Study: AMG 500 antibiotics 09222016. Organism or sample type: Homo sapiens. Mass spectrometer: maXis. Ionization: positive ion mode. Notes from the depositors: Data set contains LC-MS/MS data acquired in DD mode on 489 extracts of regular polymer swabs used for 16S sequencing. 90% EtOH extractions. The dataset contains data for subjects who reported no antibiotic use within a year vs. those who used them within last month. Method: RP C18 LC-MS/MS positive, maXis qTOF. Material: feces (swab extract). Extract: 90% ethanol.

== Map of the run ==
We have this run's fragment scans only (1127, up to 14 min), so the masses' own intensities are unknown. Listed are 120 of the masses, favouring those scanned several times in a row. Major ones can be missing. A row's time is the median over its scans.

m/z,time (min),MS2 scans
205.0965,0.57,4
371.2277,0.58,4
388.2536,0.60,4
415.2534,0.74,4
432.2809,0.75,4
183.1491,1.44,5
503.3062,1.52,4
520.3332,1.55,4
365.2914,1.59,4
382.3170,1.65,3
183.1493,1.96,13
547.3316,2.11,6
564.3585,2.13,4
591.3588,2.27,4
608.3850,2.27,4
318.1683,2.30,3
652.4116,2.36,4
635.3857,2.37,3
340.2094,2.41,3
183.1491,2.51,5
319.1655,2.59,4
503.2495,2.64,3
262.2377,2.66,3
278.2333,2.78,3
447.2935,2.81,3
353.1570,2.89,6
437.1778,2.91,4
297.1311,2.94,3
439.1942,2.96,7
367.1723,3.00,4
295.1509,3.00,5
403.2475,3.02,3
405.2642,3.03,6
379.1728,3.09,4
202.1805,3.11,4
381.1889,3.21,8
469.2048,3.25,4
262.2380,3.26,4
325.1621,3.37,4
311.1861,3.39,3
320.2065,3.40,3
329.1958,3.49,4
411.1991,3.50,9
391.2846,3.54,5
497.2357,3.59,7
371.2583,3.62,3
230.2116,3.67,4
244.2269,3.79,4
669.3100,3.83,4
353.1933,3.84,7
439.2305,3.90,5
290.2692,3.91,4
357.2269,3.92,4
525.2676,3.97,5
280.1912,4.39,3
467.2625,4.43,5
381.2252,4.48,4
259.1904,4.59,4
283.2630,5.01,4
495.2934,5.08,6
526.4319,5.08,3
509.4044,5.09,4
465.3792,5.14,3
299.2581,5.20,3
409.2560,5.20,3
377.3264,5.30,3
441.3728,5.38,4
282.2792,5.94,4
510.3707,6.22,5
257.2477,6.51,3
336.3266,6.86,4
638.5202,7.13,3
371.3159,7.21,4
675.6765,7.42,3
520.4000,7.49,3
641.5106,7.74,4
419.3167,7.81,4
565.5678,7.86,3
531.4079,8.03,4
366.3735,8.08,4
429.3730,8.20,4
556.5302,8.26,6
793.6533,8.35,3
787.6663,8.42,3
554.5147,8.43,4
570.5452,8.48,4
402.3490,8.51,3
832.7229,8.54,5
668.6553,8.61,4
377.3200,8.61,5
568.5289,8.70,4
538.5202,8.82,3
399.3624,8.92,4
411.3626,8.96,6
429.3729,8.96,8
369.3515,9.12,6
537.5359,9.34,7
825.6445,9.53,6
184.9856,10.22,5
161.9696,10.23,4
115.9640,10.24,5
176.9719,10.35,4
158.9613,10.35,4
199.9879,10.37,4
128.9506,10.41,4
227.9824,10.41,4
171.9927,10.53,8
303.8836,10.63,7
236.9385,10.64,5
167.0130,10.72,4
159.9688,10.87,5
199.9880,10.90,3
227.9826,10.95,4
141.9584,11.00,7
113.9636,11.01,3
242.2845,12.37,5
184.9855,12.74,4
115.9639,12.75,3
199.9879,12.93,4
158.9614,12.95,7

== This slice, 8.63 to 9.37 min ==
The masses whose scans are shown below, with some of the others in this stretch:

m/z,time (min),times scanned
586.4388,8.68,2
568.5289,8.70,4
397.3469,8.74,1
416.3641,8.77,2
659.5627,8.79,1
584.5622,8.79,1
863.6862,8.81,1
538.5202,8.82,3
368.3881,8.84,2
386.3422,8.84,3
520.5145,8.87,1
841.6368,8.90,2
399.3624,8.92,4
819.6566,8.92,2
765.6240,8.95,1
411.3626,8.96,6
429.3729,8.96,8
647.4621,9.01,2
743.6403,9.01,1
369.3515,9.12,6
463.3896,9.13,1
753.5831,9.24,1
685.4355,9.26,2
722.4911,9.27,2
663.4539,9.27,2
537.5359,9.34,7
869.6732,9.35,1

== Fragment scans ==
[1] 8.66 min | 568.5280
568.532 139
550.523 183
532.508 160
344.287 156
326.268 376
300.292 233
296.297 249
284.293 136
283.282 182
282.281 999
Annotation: Best ion formula, uncertain: C35H70NO4+. A better scan would help confirm this.

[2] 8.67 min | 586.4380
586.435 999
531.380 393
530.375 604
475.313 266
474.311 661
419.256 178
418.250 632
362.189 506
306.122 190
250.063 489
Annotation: C36H61NO3P+; most likely C36H60NO3P as [M+H]+. No structure assigned. Estimated probability 0.79.
Chance of each structure for C36H60NO3P [M+H]+: CCCCN(CCCC)P(=O)(Oc1ccc(C(C)(C)C)cc1C(C)(C)C)Oc1ccc(C(C)(C)C)cc1C(C)(C)C (in silico): 0.11; CC(C)(C)c1cc(C(C)(C)C)c(OP(N)(=O)Oc2c(C(C)(C)C)cc(C(C)(C)C)cc2C(C)(C)C)c(C(C)(C)C)c1 (in silico): 0.03; something else: 0.86
Peak assignments: 362.189 C20H29NO3P+; 418.250 C24H37NO3P+; 474.311 C28H45NO3P+; 530.375 C32H53NO3P+ (C4H8 lost); 531.380 C32H54NO3P+•; 586.435 C36H61NO3P+ (precursor)

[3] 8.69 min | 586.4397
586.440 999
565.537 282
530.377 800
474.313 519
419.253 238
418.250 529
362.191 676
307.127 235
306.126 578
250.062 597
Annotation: Best ion formula, uncertain: C36H61NO3P+. A better scan would help confirm this. Estimated probability 0.73.
Peak assignments: 250.062 C12H13NO3P+; 418.250 C24H37NO3P+; 474.313 C28H45NO3P+; 530.377 C32H53NO3P+ (C4H8 lost); 586.440 C36H61NO3P+ (precursor)

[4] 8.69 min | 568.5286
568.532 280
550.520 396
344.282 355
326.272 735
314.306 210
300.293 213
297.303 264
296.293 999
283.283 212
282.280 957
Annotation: Tentatively the lipid Cer 35:1;O3 (C35H69NO4, [M+H]+). A better scan would help confirm this. Estimated probability 0.54.
Peak assignments: 282.280 C18H36NO+; 296.293 C19H38NO+; 314.306 C19H40NO2+; 550.520 C35H68NO3+ (H2O lost); 568.532 C35H70NO4+ (precursor)

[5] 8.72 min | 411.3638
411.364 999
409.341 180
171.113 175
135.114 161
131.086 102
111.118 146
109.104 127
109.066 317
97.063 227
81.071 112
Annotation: Best ion formula, uncertain: C29H47O+. A better scan would help confirm this.

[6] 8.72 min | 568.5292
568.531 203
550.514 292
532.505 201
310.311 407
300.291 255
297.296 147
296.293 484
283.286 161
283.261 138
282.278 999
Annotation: Tentatively the lipid Cer 35:1;O3 (C35H69NO4, [M+H]+). Estimated probability 0.58.
Peak assignments: 282.278 C18H36NO+; 300.291 C18H38NO2+; 310.311 C20H40NO+; 568.531 C35H70NO4+ (precursor)

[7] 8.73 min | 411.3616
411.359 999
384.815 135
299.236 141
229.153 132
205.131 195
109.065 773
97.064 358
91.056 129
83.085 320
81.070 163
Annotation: Best ion formula, uncertain: C29H47O+.

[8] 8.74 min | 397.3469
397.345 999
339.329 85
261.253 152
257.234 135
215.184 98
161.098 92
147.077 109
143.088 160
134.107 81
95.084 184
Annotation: The ion is C28H45O+. A better scan would help confirm this.

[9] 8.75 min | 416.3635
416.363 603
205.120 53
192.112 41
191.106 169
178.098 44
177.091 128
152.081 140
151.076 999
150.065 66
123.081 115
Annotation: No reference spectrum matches. No confident formula. Low-mass fragments fit 151.076 C9H11O2+, 123.081 C8H11O+.

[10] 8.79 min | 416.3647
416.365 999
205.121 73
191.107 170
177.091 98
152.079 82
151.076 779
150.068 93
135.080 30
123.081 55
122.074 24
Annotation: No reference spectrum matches. No confident formula. Low-mass fragments fit 151.076 C9H11O2+, 123.081 C8H11O+.

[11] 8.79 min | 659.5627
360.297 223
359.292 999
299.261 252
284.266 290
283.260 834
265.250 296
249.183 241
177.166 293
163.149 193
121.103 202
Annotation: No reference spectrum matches. No confident formula.

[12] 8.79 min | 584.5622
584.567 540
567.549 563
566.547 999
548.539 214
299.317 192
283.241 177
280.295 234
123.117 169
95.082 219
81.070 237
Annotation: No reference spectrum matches. No confident formula. Neutral losses: 2 H2O to 548.539. Low-mass fragments fit 123.117 C9H15+, 81.070 C6H9+.

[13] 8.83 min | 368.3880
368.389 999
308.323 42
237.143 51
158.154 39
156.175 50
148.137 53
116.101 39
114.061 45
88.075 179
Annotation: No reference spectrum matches. Formula candidates: C24H50NO+ 0.45. Low-mass fragments fit 158.154 C9H20NO+, 156.175 C10H22N+, 88.075 C4H10NO+.

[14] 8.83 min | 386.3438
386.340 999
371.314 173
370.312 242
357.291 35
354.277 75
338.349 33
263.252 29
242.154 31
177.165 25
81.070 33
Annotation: Best ion formula, uncertain: C26H44NO+. A better scan would help confirm this.

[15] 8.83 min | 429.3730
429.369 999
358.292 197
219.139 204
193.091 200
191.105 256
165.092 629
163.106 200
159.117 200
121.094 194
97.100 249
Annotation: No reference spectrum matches. No confident formula. Low-mass fragments fit 165.092 C10H13O2+, 159.117 C12H15+.

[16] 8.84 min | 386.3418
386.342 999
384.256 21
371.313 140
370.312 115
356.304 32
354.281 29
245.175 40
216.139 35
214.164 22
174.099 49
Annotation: Best ion formula, uncertain: C26H44NO+. A better scan would help confirm this.

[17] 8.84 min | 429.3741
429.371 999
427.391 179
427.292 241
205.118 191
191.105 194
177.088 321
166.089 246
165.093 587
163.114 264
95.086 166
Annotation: Best ion formula, uncertain: C29H49O2+. Some main peaks are unassigned, so the spectrum may be mixed.

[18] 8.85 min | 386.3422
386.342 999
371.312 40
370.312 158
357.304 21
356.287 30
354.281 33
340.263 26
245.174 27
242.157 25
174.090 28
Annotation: Best ion formula, uncertain: C26H44NO+. A better scan would help confirm this.

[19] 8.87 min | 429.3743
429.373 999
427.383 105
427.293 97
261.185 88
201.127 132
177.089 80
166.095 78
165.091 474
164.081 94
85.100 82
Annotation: The ion is C29H49O2+. A better scan would help confirm this.

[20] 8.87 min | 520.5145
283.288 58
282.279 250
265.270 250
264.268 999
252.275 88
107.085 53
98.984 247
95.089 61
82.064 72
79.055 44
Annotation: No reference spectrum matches. No confident formula. Low-mass fragments fit 107.085 C8H11+, 82.064 C5H8N+.

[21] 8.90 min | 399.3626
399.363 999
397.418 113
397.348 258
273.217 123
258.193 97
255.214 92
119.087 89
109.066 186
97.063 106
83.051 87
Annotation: Best ion formula, uncertain: C28H47O+.

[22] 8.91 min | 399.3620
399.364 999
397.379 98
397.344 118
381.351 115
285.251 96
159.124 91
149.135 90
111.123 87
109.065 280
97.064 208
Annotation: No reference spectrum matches. No confident formula. Neutral losses: H2O to 381.351. Low-mass fragments fit 109.065 C7H9O+.

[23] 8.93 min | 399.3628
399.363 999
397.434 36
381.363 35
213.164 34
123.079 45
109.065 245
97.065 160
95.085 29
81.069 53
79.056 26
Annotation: C28H47O+; most likely C28H46O as [M+H]+. No structure assigned. Estimated probability 0.74.
Chance of each structure for C28H46O [M+H]+: CCC(C)CCCC(C)C1CCC2C3CCC4=CC(=O)CCC4(C)C3CCC12C: 0.19; campest-4-en-3-one, CC(C)C(C)CCC(C)C1CCC2C3CCC4=CC(=O)CCC4(C)C3CCC12C: 0.14; CCC(CCCC1CCC2C3CCC4=CC(=O)CCC4(C)C3CCC12C)C(C)C: 0.07; CCC(CCCC(C)C)C1CCC2C3CCC4=CC(=O)CCC4(C)C3CCC12C: 0.05; CC(C)CCCC(C)C1CCC2C3C(C)CC4=CC(=O)CCC4(C)C3CCC12C: 0.05; something else: 0.50
Peak assignments: 95.085 C7H11+; 97.065 C6H9O+; 109.065 C7H9O+; 213.164 C16H21+; 399.363 C28H47O+ (precursor)

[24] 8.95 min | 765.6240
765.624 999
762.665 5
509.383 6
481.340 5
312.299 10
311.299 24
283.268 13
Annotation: Best ion formula, uncertain: C44H86NaO8+. Another ion of the same compound would help confirm this.

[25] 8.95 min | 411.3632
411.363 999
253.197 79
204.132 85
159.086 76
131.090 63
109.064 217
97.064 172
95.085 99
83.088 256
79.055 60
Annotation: Best ion formula, uncertain: C29H47O+. A better scan would help confirm this.

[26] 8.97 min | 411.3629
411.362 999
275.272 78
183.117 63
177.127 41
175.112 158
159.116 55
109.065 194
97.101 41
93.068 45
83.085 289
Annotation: Best ion formula, uncertain: C29H47O+. A better scan would help confirm this. Estimated probability 0.87.
Chance of each structure for C29H46O [M+H]+: Stigmasta-4,22-dien-3-one, CCC(C=CC(C)C1CCC2C3CCC4=CC(=O)CCC4(C)C3CCC12C)C(C)C: 0.16; Stigmasta-4,6-dien-3-one, CCC(CCC(C)C1CCC2C3C=CC4=CC(=O)CCC4(C)C3CCC12C)C(C)C: 0.06; C=C(CCC(C)C1CCC2C3CCC4=CC(=O)CCC4(C)C3CCC12C)C(C)(C)C: 0.05; CCC(=CCC(C)C)C(C)C1CCC2C3CCC4=CC(=O)CCC4(C)C3CCC12C: 0.04; something else: 0.69
Peak assignments: 83.085 C6H11+; 97.101 C7H13+; 109.065 C7H9O+; 175.112 C12H15O+; 177.127 C12H17O+; 183.117 C14H15+; 275.272 C20H35+; 411.362 C29H47O+ (precursor)

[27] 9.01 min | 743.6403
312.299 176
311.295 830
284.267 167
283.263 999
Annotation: Best ion formula, uncertain: C44H87O8+. Estimated probability 0.68.
Chance of each structure for C44H86O8 [M+H]+: CCCCCCCCCCCCCCCCCC(=O)OCCOCCOCCOCCOCCOC(=O)CCCCCCCCCCCCCCC: 0.45; something else: 0.55
Peak assignments: 283.263 C18H35O2+; 311.295 C20H39O2+

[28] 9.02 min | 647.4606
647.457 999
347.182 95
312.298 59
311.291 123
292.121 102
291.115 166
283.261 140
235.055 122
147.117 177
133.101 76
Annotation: Best ion formula, uncertain: C42H64O3P+. A better scan would help confirm this.

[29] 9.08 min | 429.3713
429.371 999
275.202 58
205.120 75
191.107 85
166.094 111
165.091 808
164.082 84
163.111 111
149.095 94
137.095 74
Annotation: The ion is C29H49O2+. Estimated probability 0.98.
Chance of each structure for C29H48O2 [M+H]+: Cc1c(C)c2c(c(C)c1O)CCC(C)(C=CCC(C)CCCC(C)CCCC(C)C)O2: 0.26; something else: 0.74
Peak assignments: 137.095 C9H13O+; 149.095 C10H13O+; 163.111 C11H15O+; 164.082 C10H12O2+•; 165.091 C10H13O2+; 191.107 C12H15O2+; 429.371 C29H49O2+ (precursor)

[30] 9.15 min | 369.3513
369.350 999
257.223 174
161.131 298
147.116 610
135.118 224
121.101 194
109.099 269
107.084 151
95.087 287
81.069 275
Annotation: The ion is C27H45+. A better scan would help confirm this.

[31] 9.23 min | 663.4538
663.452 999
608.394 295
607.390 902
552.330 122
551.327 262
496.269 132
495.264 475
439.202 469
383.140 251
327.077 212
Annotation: Tris(2,4-di-tert-butylphenyl)phosphate, C42H63O4P, [M+H]+, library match (level 2). SMILES CC(C)(C)c1ccc(OP(=O)(Oc2ccc(C(C)(C)C)cc2C(C)(C)C)Oc2ccc(C(C)(C)C)cc2C(C)(C)C)c(C(C)(C)C)c1.
Peak assignments: 327.077 C18H16O4P+; 383.140 C22H24O4P+; 439.202 C26H32O4P+; 495.264 C30H40O4P+; 551.327 C34H48O4P+; 607.390 C38H56O4P+ (C4H8 lost); 663.452 C42H64O4P+ (precursor)

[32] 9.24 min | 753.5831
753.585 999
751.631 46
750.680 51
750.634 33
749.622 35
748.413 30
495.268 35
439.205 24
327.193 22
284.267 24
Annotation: Best ion formula, uncertain: C44H81O9+. A better scan would help confirm this.

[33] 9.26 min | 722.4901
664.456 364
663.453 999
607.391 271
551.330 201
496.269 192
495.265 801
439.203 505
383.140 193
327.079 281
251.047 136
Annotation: Best ion formula, uncertain: C44H69NO5P+. Estimated probability 0.58.
Peak assignments: 251.047 C12H12O4P+; 383.140 C22H24O4P+; 439.203 C26H32O4P+; 495.265 C30H40O4P+; 551.330 C34H48O4P+; 607.391 C38H56O4P+; 663.453 C42H64O4P+ (C2H5NO lost)

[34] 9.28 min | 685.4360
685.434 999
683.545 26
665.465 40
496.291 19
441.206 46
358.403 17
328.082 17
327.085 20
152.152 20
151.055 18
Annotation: Comes out with scan 31, and together they fit one molecule, C42H63O4P, as [M+H]+ there and [M+Na]+ here. That would make the ion C42H63NaO4P+.

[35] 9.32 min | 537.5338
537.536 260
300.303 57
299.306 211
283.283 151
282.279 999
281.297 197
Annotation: Tentatively N-[2-(hexadecanoylamino)ethyl]hexadecanamide, CCCCCCCCCCCCCCCC(=O)NCCNC(=O)CCCCCCCCCCCCCCC or a related isomer (C34H68N2O2, [M+H]+). Estimated probability 0.67.
Peak assignments: 282.279 C18H36NO+; 299.306 C18H39N2O+; 537.536 C34H69N2O2+ (precursor)

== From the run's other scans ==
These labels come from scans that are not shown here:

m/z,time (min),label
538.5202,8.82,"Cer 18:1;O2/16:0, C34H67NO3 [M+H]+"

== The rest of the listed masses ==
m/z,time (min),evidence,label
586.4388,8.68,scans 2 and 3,probably C36H60NO3P [M+H]+
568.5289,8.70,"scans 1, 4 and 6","tentatively Cer 35:1;O3, C35H69NO4 [M+H]+"
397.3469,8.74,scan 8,probably C28H45O+
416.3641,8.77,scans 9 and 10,unlabelled
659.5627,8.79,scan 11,unlabelled
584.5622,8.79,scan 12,unlabelled
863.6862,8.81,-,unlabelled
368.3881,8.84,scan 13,unlabelled
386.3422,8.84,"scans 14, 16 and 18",tentatively C26H44NO+
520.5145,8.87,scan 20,unlabelled
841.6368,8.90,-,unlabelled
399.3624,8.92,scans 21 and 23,probably C28H46O [M+H]+
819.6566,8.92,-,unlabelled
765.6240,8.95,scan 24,tentatively C44H86NaO8+
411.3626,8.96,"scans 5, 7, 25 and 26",tentatively C29H47O+
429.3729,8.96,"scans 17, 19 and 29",tentatively C29H49O2+ (the spectrum may be mixed)
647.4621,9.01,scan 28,tentatively C42H64O3P+
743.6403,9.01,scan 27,tentatively C44H87O8+
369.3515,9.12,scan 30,probably C27H45+
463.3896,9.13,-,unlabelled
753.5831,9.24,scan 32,tentatively C44H81O9+
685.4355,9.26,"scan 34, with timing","probably [M+Na]+ of the molecule that gives 663.4539 (putatively Tris(2,4-di-tert-butylphenyl)phosphate), usually a lab contaminant"
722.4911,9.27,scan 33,tentatively C44H69NO5P+
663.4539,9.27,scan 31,"putatively Tris(2,4-di-tert-butylphenyl)phosphate, C42H63O4P [M+H]+, usually a lab contaminant"
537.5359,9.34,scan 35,"tentatively N-[2-(hexadecanoylamino)ethyl]hexadecanamide or an isomer, C34H68N2O2 [M+H]+, usually a lab contaminant"
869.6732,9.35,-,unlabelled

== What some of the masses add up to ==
- At 9.27 min, 2 masses probably come from one molecule, putatively Tris(2,4-di-tert-butylphenyl)phosphate (C42H63O4P), usually a lab contaminant: 663.4539 [M+H]+ and 685.4355 [M+Na]+.